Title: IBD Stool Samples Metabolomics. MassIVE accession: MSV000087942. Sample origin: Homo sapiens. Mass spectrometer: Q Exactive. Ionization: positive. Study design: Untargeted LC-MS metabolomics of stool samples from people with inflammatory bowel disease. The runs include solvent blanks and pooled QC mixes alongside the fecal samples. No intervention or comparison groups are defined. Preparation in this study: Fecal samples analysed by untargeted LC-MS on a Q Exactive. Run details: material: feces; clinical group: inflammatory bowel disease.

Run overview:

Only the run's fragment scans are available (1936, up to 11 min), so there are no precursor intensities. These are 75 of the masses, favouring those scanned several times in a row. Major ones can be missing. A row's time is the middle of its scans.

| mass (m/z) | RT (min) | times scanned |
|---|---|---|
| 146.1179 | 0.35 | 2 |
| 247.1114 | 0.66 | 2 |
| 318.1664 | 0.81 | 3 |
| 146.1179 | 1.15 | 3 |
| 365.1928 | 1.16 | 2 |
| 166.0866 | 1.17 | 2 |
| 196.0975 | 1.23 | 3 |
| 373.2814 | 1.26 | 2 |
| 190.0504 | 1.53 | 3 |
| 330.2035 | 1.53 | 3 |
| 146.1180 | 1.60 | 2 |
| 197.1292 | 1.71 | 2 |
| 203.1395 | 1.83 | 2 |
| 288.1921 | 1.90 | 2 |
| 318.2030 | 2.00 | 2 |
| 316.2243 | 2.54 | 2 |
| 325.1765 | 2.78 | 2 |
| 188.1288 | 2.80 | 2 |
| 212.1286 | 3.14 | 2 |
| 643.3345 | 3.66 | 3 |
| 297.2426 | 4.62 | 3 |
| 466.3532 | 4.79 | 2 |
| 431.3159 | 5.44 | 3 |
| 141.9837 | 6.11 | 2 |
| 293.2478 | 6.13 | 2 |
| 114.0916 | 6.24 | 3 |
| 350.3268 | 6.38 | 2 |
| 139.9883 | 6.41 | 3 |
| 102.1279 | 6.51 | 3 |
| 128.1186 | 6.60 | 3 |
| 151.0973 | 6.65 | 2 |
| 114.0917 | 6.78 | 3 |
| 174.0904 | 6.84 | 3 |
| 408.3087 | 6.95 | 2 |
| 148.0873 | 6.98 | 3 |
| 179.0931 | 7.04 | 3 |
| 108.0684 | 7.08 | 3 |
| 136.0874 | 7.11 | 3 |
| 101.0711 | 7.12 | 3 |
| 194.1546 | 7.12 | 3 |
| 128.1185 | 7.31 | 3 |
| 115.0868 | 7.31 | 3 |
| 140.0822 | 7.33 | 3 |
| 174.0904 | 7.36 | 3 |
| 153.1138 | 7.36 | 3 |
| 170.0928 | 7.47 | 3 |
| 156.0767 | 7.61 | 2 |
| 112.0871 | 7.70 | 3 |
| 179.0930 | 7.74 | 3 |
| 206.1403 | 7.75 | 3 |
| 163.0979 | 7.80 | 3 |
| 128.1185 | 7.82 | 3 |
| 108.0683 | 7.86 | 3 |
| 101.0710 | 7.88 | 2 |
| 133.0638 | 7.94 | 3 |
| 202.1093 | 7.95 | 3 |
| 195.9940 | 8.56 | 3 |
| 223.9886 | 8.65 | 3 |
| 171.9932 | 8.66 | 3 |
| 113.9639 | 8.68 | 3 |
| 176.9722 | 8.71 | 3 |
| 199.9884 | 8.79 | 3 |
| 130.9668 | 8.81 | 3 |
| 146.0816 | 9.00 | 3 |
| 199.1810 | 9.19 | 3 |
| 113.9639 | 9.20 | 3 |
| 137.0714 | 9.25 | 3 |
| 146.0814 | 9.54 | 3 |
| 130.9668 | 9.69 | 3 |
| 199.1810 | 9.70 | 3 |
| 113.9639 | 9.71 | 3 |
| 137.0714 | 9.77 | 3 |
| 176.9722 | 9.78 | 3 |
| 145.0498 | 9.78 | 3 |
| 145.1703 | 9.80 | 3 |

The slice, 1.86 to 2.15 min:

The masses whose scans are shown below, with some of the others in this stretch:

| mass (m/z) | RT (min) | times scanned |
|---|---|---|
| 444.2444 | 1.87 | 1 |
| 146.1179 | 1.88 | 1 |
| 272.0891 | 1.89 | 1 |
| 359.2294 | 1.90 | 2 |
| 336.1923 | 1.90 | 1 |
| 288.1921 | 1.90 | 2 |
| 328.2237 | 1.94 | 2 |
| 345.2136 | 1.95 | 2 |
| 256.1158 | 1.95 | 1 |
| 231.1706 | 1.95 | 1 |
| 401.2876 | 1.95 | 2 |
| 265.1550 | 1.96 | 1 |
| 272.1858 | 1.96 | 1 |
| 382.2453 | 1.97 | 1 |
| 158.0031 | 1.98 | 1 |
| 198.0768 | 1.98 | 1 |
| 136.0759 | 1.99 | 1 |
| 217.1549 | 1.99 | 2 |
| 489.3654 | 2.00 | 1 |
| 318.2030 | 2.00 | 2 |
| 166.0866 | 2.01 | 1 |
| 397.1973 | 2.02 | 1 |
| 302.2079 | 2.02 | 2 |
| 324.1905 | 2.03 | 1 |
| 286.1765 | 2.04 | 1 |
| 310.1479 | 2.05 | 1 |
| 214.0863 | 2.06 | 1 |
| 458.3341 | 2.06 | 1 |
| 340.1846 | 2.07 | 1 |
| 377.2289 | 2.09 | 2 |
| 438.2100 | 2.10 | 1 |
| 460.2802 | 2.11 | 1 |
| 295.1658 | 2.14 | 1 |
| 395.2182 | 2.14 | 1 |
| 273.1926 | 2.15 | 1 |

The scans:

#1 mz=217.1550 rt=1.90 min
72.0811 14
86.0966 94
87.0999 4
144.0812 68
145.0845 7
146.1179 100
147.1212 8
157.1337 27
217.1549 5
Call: Ion C10H21N2O3+, likely [M+H]+ of C10H20N2O3; structure open. Likely class: Carboxylic acids and derivatives.
Peak formulas, by exact mass: 217.1549 C10H21N2O3+ (precursor) | 157.1337 C8H17N2O+ loss of C2H4O2 | 146.1179 C7H16NO2+ loss of C3H5NO | 86.0966 C5H12N+ | 72.0811 C4H10N+

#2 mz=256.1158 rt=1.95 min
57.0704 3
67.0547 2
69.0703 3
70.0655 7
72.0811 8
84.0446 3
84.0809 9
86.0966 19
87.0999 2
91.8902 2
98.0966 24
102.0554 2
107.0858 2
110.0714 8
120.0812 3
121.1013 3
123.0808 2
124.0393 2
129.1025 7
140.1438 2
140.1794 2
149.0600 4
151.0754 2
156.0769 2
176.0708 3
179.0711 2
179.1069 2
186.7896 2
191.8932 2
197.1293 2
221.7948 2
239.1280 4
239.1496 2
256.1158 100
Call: Tentative composition C10H19NNaO5+. A better scan would help confirm this.
Peak formulas, by exact mass: 256.1158 C10H19NNaO5+ (precursor) | 179.0711 C10H11O3+ | 151.0754 C9H11O2+ | 149.0600 C9H9O2+ | 124.0393 C6H6NO2+ | 123.0808 C8H11O+ | 121.1013 C9H13+ | 120.0812 C8H10N+ | 107.0858 C8H11+ | 102.0554 C4H8NO2+ | 98.0966 C6H12N+ | 86.0966 C5H12N+ | 84.0809 C5H10N+ | 84.0446 C4H6NO+ | 72.0811 C4H10N+ | 70.0655 C4H8N+ | 69.0703 C5H9+ | 67.0547 C5H7+ | 57.0704 C4H9+

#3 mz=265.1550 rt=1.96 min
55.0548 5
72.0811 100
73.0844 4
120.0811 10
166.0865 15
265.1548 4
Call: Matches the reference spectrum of Valylphenylalanine. Formula C14H20N2O3, ion [M+H]+, structure CC(C)C(N)C(=O)NC(Cc1ccccc1)C(=O)O. Class: Carboxylic acids and derivatives.
Peak formulas, by exact mass: 265.1548 C14H21N2O3+ (precursor) | 166.0865 C9H12NO2+ (piece *NC(Cc1ccccc1)C(=O)O) | 120.0811 C8H10N+ phenylalanine immonium | 72.0811 C4H10N+ valine immonium | 55.0548 C4H7+

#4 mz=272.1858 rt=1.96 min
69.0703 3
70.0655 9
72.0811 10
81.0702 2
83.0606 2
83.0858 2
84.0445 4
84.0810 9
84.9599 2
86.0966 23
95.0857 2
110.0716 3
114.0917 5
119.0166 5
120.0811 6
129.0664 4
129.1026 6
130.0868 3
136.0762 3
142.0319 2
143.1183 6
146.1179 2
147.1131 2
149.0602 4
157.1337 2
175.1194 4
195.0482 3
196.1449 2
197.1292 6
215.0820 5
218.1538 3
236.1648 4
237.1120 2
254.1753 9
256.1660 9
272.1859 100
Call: Tentative composition C14H26NO4+.
Peak formulas, by exact mass: 272.1859 C14H26NO4+ (precursor) | 254.1753 C14H24NO3+ loss of H2O | 236.1648 C14H22NO2+ loss of 2 H2O | 218.1538 C14H20NO+ loss of 3 H2O | 149.0602 C9H9O2+ | 146.1179 C7H16NO2+ | 136.0762 C8H10NO+ | 130.0868 C6H12NO2+ | 120.0811 C8H10N+ | 114.0917 C6H12NO+ | 95.0857 C7H11+ | 86.0966 C5H12N+ | 84.0810 C5H10N+ | 84.0445 C4H6NO+ | 83.0858 C6H11+ | 81.0702 C6H9+ | 72.0811 C4H10N+ | 70.0655 C4H8N+ | 69.0703 C5H9+

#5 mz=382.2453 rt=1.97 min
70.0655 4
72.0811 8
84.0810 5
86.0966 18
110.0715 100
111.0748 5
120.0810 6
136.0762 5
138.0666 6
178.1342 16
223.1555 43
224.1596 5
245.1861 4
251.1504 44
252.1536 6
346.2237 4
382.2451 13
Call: Ion C18H32N5O4+, likely [M+H]+ of C18H31N5O4; structure open. Likely class: Polypeptides.
Chance of each structure for C18H31N5O4 [M+H]+: CC(C)CC(NC(=O)C(CC(C)C)NC(=O)C(N)Cc1cnc[nH]1)C(=O)O 16% | CCC(C)C(NC(=O)C(CC(C)C)NC(=O)C(N)Cc1cnc[nH]1)C(=O)O 8% | CCC(C)C(NC(=O)C(NC(=O)C(N)Cc1cnc[nH]1)C(C)CC)C(=O)O 8% | CCC(C)C(NC(=O)C(N)Cc1cnc[nH]1)C(=O)NC(CC(C)C)C(=O)O 6% | not listed 62%
Peak formulas, by exact mass: 382.2451 C18H32N5O4+ (precursor) | 251.1504 C12H19N4O2+ | 223.1555 C11H19N4O+ | 178.1342 C10H16N3+ | 138.0666 C6H8N3O+ | 136.0762 C8H10NO+ | 120.0810 C8H10N+ | 110.0715 C5H8N3+ | 86.0966 C5H12N+ | 84.0810 C5H10N+ | 72.0811 C4H10N+ | 70.0655 C4H8N+

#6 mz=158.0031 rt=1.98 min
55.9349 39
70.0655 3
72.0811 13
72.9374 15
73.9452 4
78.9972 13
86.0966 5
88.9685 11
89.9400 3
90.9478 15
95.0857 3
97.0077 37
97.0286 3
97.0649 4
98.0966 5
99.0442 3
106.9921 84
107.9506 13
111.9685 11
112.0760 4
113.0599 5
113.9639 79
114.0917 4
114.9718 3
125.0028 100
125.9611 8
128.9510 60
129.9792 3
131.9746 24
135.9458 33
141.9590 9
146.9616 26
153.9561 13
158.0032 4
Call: Likely iron adduct ion: FeC5H10O2+. A better scan would help confirm this.

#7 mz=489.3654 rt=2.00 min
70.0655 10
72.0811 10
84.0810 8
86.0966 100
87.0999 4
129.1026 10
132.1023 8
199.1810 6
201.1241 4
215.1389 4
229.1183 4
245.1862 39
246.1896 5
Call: Ion formula C24H49N4O6+; adduct and structure open. Likely class: Carboxylic acids and derivatives.
Chance of each structure for C12H24N2O3 [2M+H]+: H-Leu-Ile-OH, CCC(C)C(NC(=O)C(N)CC(C)C)C(=O)O 27% | Leucylleucine, CC(C)CC(N)C(=O)NC(CC(C)C)C(=O)O 13% | Isoleucylisoleucine, CCC(C)C(N)C(=O)NC(C(=O)O)C(C)CC 11% | H-Ile-Leu-OH, CCC(C)C(N)C(=O)NC(CC(C)C)C(=O)O 9% | not listed 40%
Peak formulas, by exact mass: 245.1862 C12H25N2O3+ | 201.1241 C9H17N2O3+ | 199.1810 C11H23N2O+ | 132.1023 C6H14NO2+ | 129.1026 C6H13N2O+ | 86.0966 C5H12N+ | 84.0810 C5H10N+ | 72.0811 C4H10N+ | 70.0655 C4H8N+

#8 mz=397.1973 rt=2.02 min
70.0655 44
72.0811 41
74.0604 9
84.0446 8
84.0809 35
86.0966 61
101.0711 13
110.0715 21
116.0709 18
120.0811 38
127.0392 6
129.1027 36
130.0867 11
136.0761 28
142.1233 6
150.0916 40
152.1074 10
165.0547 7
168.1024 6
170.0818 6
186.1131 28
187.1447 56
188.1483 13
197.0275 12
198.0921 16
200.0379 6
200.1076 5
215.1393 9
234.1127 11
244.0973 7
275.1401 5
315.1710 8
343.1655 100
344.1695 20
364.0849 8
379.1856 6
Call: Formula only (level 4): C19H28N2O7, [M+H]+.
Peak formulas, by exact mass: 343.1655 C19H23N2O4+ loss of 3 H2O | 315.1710 C18H23N2O3+ | 275.1401 C15H19N2O3+ | 234.1127 C13H16NO3+ | 215.1393 C10H19N2O3+ | 200.1076 C13H14NO+ | 198.0921 C13H12NO+ | 187.1447 C9H19N2O2+ | 186.1131 C9H16NO3+ | 170.0818 C8H12NO3+ | 168.1024 C9H14NO2+ | 165.0547 C9H9O3+ | 152.1074 C9H14NO+ | 150.0916 C9H12NO+ | 142.1233 C8H16NO+ | 136.0761 C8H10NO+ | 130.0867 C6H12NO2+ | 129.1027 C6H13N2O+ | 127.0392 C6H7O3+ | 120.0811 C8H10N+ | 116.0709 C5H10NO2+ | 101.0711 C4H9N2O+ | 86.0966 C5H12N+ | 84.0809 C5H10N+ | 84.0446 C4H6NO+ | 74.0604 C3H8NO+ | 72.0811 C4H10N+ | 70.0655 C4H8N+

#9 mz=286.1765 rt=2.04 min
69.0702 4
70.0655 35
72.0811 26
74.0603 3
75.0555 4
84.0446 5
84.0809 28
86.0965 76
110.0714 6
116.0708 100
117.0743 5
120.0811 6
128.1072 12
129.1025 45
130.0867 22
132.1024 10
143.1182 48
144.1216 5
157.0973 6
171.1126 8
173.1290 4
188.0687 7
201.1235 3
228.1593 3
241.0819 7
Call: Level 3: related to the [M+H]+ ion of Leucylproline, CC(C)CC(N)C(=O)N1CCCC1C(=O)O, with +C2H3NO (+57.0215 Da). (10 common, 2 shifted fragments) That gives C13H23N3O4 ([M+H]+). The scaffold is a hypothesis.
Peak formulas, by exact mass: 173.1290 C8H17N2O2+ | 143.1182 C7H15N2O+ | 132.1024 C6H14NO2+ | 130.0867 C6H12NO2+ | 129.1025 C6H13N2O+ | 120.0811 C8H10N+ | 116.0708 C5H10NO2+ | 110.0714 C5H8N3+ | 86.0965 C5H12N+ | 84.0809 C5H10N+ | 84.0446 C4H6NO+ | 72.0811 C4H10N+ | 70.0655 C4H8N+ | 69.0702 C5H9+

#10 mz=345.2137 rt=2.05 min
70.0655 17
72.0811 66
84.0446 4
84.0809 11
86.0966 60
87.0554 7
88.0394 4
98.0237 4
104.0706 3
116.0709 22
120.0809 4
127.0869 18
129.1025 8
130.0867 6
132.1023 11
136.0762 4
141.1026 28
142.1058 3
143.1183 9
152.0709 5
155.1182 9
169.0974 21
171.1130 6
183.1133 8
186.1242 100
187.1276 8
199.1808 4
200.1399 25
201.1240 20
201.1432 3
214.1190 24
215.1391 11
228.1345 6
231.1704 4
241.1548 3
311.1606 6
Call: Ion C15H29N4O5+, likely [M+H]+ of C15H28N4O5; structure open.
Chance of each structure for C15H28N4O5 [M+H]+: Asn-Val-Ile, CCC(C)C(NC(=O)C(NC(=O)C(N)CC(N)=O)C(C)C)C(=O)O 16% | Asn-Val-Leu, CC(C)CC(NC(=O)C(NC(=O)C(N)CC(N)=O)C(C)C)C(=O)O 6% | not listed 78%
Peak formulas, by exact mass: 228.1345 C10H18N3O3+ | 215.1391 C10H19N2O3+ | 214.1190 C9H16N3O3+ | 201.1240 C9H17N2O3+ | 200.1399 C9H18N3O2+ | 186.1242 C8H16N3O2+ | 183.1133 C9H15N2O2+ | 171.1130 C8H15N2O2+ | 169.0974 C8H13N2O2+ | 155.1182 C8H15N2O+ | 152.0709 C8H10NO2+ | 143.1183 C7H15N2O+ | 141.1026 C7H13N2O+ | 132.1023 C6H14NO2+ | 130.0867 C6H12NO2+ | 129.1025 C6H13N2O+ | 127.0869 C6H11N2O+ | 116.0709 C5H10NO2+ | 87.0554 C3H7N2O+ | 86.0966 C5H12N+ | 84.0809 C5H10N+ | 72.0811 C4H10N+ | 70.0655 C4H8N+

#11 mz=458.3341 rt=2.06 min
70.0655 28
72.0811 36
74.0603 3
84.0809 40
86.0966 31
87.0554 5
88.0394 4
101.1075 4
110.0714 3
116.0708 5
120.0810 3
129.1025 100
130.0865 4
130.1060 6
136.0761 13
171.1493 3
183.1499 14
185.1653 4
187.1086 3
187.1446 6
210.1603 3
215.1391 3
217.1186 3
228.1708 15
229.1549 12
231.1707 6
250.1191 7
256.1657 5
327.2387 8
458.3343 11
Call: Ion C22H44N5O5+, likely [M+H]+ of C22H43N5O5; structure open.
Chance of each structure for C22H43N5O5 [M+H]+: CC(C)CC(NC(=O)C(NC(=O)C(NC(=O)C(N)CCCCN)C(C)C)C(C)C)C(=O)O (in silico) 6% | CCC(C)C(NC(=O)C(NC(=O)C(NC(=O)C(N)CCCCN)C(C)C)C(C)C)C(=O)O (in silico) 5% | not listed 89%
Peak formulas, by exact mass: 458.3343 C22H44N5O5+ (precursor) | 327.2387 C16H31N4O3+ | 256.1657 C12H22N3O3+ | 250.1191 C12H16N3O3+ | 231.1707 C11H23N2O3+ | 229.1549 C11H21N2O3+ | 228.1708 C11H22N3O2+ | 187.1446 C9H19N2O2+ | 183.1499 C10H19N2O+ | 136.0761 C8H10NO+ | 129.1025 C6H13N2O+ | 116.0708 C5H10NO2+ | 88.0394 C3H6NO2+ | 87.0554 C3H7N2O+ | 86.0966 C5H12N+ | 84.0809 C5H10N+ | 72.0811 C4H10N+ | 70.0655 C4H8N+

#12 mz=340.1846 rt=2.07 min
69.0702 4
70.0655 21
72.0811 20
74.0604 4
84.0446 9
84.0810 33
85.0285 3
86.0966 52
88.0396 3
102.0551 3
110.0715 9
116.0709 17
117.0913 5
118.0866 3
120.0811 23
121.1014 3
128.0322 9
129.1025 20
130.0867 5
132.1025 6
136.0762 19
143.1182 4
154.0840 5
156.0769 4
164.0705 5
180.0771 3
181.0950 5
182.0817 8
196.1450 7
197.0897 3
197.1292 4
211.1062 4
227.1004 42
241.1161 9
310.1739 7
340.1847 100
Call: Ion C14H27N3NaO5+, likely [M+Na]+ of C14H27N3O5; structure open.
Peak formulas, by exact mass: 340.1847 C14H27N3NaO5+ (precursor) | 310.1739 C13H25N3NaO4+ loss of CH2O | 241.1161 C9H18N2NaO4+ loss of C5H9NO | 227.1004 C8H16N2NaO4+ | 211.1062 C8H16N2NaO3+ | 197.1292 C10H17N2O2+ | 197.0897 C7H14N2NaO3+ | 196.1450 C10H18N3O+ | 182.0817 C9H12NO3+ | 181.0950 C7H14N2NaO2+ | 180.0771 C8H10N3O2+ | 164.0705 C9H10NO2+ | 156.0769 C6H10N3O2+ | 154.0840 C6H13NNaO2+ | 143.1182 C7H15N2O+ | 136.0762 C8H10NO+ | 132.1025 C6H14NO2+ | 130.0867 C6H12NO2+ | 129.1025 C6H13N2O+ | 128.0322 C3H7NNaO3+ | 121.1014 C9H13+ | 120.0811 C8H10N+ | 118.0866 C5H12NO2+ | 117.0913 C6H13O2+ | 116.0709 C5H10NO2+ | 110.0715 C5H8N3+ | 102.0551 C4H8NO2+ | 88.0396 C3H6NO2+ | 86.0966 C5H12N+ | 85.0285 C4H5O2+ | 84.0810 C5H10N+ | 84.0446 C4H6NO+ | 74.0604 C3H8NO+ | 72.0811 C4H10N+ | 70.0655 C4H8N+ | 69.0702 C5H9+

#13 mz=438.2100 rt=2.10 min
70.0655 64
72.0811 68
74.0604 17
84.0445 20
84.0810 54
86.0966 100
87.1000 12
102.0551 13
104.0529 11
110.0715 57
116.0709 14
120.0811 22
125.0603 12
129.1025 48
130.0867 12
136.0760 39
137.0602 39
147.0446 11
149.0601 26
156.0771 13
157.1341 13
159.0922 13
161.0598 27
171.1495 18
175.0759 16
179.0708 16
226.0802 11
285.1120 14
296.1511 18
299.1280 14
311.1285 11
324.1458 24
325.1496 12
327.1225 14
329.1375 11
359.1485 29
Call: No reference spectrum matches. Tentative formulas, best first: C18H28N7O6+ 0.09. Low-mass fragments fit 171.1495 C9H19N2O+, 159.0922 C10H11N2+, 157.1341 C8H17N2O+, 156.0771 C6H10N3O2+, 137.0602 C8H9O2+, 136.0760 C8H10NO+, 130.0867 C6H12NO2+, 129.1025 C6H13N2O+, 125.0603 C7H9O2+, 120.0811 C8H10N+, 116.0709 C5H10NO2+, 110.0715 C5H8N3+, 102.0551 C4H8NO2+, 86.0966 C5H12N+, 84.0810 C5H10N+, 84.0445 C4H6NO+, 74.0604 C3H8NO+, 72.0811 C4H10N+, 70.0655 C4H8N+.

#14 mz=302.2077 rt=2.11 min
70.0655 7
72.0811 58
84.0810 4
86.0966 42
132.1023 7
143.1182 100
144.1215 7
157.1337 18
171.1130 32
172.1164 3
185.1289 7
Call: Ion C14H28N3O4+, likely [M+H]+ of C14H27N3O4; structure open.
Chance of each structure for C14H27N3O4 [M+H]+: Ala-Val-Ile, CCC(C)C(NC(=O)C(NC(=O)C(C)N)C(C)C)C(=O)O 18% | Ala-Val-Leu, CC(C)CC(NC(=O)C(NC(=O)C(C)N)C(C)C)C(=O)O 12% | not listed 70%
Peak formulas, by exact mass: 185.1289 C9H17N2O2+ | 171.1130 C8H15N2O2+ | 157.1337 C8H17N2O+ | 143.1182 C7H15N2O+ | 132.1023 C6H14NO2+ | 86.0966 C5H12N+ | 72.0811 C4H10N+ | 70.0655 C4H8N+

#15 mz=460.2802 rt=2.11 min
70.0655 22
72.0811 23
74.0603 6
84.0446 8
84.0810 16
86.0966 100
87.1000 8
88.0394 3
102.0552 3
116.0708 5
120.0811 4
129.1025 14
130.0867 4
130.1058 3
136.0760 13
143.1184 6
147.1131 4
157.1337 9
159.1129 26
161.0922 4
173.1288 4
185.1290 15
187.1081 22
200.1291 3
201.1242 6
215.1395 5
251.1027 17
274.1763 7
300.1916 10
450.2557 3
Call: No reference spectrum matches. Tentative formulas, best first: C25H38N3O5+ 0.10. Low-mass fragments fit 159.1129 C7H15N2O2+, 157.1337 C8H17N2O+, 143.1184 C7H15N2O+, 136.0760 C8H10NO+, 129.1025 C6H13N2O+, 86.0966 C5H12N+, 84.0810 C5H10N+, 84.0446 C4H6NO+, 74.0603 C3H8NO+, 72.0811 C4H10N+, 70.0655 C4H8N+.

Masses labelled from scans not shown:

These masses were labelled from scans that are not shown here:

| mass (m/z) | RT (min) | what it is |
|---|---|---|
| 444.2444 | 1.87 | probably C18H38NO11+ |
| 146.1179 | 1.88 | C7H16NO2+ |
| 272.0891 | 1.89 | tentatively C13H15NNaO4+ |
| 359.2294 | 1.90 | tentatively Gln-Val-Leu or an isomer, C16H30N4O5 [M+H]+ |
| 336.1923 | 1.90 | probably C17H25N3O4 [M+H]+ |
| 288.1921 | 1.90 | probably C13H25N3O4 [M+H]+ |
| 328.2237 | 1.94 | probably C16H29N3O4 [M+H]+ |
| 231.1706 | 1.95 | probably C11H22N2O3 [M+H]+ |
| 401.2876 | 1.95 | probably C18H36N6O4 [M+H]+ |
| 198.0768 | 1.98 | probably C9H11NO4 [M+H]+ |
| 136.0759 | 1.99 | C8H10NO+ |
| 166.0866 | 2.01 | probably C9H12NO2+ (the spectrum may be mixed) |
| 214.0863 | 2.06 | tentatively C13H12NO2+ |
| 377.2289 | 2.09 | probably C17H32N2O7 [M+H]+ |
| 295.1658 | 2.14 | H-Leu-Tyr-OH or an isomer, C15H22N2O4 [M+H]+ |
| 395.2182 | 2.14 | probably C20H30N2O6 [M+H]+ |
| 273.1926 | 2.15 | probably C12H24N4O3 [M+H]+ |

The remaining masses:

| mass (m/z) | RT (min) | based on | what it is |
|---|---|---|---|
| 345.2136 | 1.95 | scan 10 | probably C15H28N4O5 [M+H]+ |
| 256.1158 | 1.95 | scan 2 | tentatively C10H19NNaO5+ |
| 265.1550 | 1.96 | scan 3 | putatively Valylphenylalanine, C14H20N2O3 [M+H]+ |
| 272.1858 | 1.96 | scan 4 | tentatively C14H26NO4+ |
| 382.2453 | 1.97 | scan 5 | probably C18H31N5O4 [M+H]+ |
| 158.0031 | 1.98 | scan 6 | probably an iron adduct ion |
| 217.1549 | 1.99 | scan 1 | probably C10H20N2O3 [M+H]+ |
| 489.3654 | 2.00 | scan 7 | C24H49N4O6+ |
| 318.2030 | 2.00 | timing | probably [M+H]+ of the molecule that gives 340.1846 (C14H27N3O5) |
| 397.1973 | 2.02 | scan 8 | probably C19H28N2O7 [M+H]+ |
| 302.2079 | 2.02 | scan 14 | probably C14H27N3O4 [M+H]+ |
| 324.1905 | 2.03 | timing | probably [M+Na]+ of the molecule that gives 302.2079 (C14H27N3O4) |
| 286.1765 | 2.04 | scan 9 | probably C13H23N3O4 [M+H]+ |
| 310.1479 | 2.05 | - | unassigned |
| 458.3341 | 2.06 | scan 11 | probably C22H43N5O5 [M+H]+ |
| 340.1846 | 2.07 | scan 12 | probably C14H27N3O5 [M+Na]+ |
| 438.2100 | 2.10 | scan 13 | unassigned |
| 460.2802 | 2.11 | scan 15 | unassigned |

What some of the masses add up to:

- At 2.02 min, 2 masses probably come from one molecule, C14H27N3O4: 302.2079 [M+H]+ and 324.1905 [M+Na]+.
- At 2.07 min, 2 masses probably come from one molecule, C14H27N3O5: 340.1846 [M+Na]+ and 318.2030 [M+H]+.